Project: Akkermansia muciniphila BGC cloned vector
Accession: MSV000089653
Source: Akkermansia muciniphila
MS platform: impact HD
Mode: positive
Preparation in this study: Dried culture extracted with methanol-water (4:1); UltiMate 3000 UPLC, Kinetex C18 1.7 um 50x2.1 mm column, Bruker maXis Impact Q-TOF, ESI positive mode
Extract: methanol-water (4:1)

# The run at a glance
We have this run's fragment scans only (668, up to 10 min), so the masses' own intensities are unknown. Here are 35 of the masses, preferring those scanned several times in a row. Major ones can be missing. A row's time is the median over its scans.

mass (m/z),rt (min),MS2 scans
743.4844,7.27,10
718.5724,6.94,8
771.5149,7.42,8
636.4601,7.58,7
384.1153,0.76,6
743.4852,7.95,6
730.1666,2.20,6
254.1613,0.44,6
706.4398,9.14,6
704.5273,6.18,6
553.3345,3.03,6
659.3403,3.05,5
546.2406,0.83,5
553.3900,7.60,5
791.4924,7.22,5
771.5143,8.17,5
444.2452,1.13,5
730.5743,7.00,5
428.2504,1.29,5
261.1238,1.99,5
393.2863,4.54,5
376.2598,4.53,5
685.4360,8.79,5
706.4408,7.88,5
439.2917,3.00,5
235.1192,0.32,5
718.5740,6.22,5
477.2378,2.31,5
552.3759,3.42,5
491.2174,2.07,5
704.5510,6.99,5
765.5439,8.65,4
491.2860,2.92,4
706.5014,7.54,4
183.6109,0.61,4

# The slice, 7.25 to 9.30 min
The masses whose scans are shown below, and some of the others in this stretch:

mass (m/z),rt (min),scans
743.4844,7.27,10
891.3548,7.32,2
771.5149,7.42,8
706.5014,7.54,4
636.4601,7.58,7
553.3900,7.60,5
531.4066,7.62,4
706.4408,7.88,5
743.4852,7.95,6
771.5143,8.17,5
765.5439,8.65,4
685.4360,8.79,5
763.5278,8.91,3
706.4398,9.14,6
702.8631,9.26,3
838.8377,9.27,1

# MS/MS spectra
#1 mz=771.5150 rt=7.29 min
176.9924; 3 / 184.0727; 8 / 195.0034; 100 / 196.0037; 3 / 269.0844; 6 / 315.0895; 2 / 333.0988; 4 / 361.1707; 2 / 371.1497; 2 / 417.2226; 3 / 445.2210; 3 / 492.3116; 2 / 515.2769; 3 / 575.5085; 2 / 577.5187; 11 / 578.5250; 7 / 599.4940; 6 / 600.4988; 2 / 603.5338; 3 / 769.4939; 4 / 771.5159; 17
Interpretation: Ion C40H77NaO10P+, likely [M+Na]+ of C40H77O10P; structure open. Likely class: Glycerophospholipids.
Peaks:
- m/z 771.5159 precursor
- m/z 195.0034 C3H9NaO6P+

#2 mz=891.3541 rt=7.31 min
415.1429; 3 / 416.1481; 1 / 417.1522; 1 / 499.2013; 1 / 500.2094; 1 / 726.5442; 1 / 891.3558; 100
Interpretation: Ion C53H58NaO7P2+, likely [M+Na]+ of C53H58O7P2; structure open. This ion alone may not settle the call.

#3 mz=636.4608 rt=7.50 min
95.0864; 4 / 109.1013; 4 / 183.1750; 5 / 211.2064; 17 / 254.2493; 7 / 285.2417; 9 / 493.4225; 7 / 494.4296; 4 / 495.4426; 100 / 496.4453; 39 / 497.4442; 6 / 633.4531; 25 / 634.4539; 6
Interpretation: phosphatidylethanolamine; PE 28:0; C33H66NO8P; [M+H]+.
Peaks:
- m/z 495.4426 C31H59O4+
- m/z 211.2064 C14H27O+
- m/z 183.1750 C12H23O+
- m/z 95.0864 C7H11+

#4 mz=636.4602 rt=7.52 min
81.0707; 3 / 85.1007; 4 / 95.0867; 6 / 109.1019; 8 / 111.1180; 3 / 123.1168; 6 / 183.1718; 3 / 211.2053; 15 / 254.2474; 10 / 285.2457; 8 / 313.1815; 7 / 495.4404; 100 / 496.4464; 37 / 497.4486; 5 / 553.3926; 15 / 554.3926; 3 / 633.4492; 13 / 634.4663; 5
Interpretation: phosphatidylethanolamine; PE 28:0; C33H66NO8P; [M+H]+. Only the total of carbons and double bonds is known.
Peaks:
- m/z 495.4404 C31H59O4+
- m/z 313.1815 C20H25O3+
- m/z 254.2474 C16H32NO+
- m/z 211.2053 C14H27O+
- m/z 123.1168 C9H15+
- m/z 109.1019 C8H13+
- m/z 95.0867 C7H11+

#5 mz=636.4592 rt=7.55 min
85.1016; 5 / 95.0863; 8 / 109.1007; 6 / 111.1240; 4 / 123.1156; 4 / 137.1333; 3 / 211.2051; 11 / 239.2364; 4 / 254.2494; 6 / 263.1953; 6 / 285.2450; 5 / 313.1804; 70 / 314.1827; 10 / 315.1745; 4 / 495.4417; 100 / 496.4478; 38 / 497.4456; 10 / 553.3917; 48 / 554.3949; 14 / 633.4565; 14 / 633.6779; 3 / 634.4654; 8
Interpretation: PE 28:0, C33H66NO8P, [M+H]+; phosphatidylethanolamine by its class-specific fragments. Sum composition; the individual chains are not resolved.
Peaks:
- m/z 553.3917 C31H56NO5P+•
- m/z 495.4417 C31H59O4+
- m/z 313.1804 C20H25O3+
- m/z 211.2051 C14H27O+
- m/z 109.1007 C8H13+
- m/z 95.0863 C7H11+
- m/z 85.1016 C6H13+

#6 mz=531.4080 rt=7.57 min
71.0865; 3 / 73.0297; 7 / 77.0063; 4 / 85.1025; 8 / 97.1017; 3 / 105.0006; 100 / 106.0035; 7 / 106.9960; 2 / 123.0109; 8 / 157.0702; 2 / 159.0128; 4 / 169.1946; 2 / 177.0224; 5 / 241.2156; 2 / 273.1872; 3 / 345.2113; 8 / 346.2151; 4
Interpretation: Ion C30H59O5S+, likely [M+H]+ of C30H58O5S; structure open.
Peaks:
- m/z 345.2113 C18H33O4S+
- m/z 177.0224 C6H9O4S+
- m/z 123.0109 C3H7O3S+
- m/z 105.0006 C3H5O2S+
Possible structures for C30H58O5S [M+H]+ (probability):
- 0.44 Didodecyl 3,3'-sulphinylbispropionate, CCCCCCCCCCCCOC(=O)CC[S+]([O-])CCC(=O)OCCCCCCCCCCCC
- 0.04 CCCCCCCCCCCCOC(=O)CCSCCC(=O)OCCCCCCC(O)CCCCC
- 0.03 CCCCCCCCCCCCOC(=O)CCSCC(O)C(=O)OCCCCCCCCCCCC
- 0.03 CCCCCCCCCCCCOC(=O)CCSCCC(=O)OCCCCCCCCCCCCO (in silico)
- 0.46 none of these

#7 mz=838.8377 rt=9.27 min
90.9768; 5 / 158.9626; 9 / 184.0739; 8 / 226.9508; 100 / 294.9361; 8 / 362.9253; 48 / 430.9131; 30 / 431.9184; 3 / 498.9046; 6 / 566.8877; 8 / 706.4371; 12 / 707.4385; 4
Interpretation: Reads as salt cluster ion.

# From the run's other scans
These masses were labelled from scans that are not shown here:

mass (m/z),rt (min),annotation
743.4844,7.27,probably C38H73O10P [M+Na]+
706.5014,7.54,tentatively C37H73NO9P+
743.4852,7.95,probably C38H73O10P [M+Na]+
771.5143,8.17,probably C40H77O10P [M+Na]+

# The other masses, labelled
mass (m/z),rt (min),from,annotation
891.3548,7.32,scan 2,probably C53H58O7P2 [M+Na]+
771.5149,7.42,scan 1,probably C40H77O10P [M+Na]+
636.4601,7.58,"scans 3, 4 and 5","PE 28:0, C33H66NO8P [M+H]+"
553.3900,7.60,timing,probably [M+Na]+ of the molecule that gives 531.4066 (C30H58O5S)
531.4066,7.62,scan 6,probably C30H58O5S [M+H]+
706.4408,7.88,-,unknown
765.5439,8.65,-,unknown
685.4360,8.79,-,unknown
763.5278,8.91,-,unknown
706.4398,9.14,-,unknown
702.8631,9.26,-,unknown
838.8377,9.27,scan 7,probably a salt cluster ion

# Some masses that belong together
- At 7.62 min, 2 masses probably come from one molecule, C30H58O5S: 531.4066 [M+H]+ and 553.3900 [M+Na]+.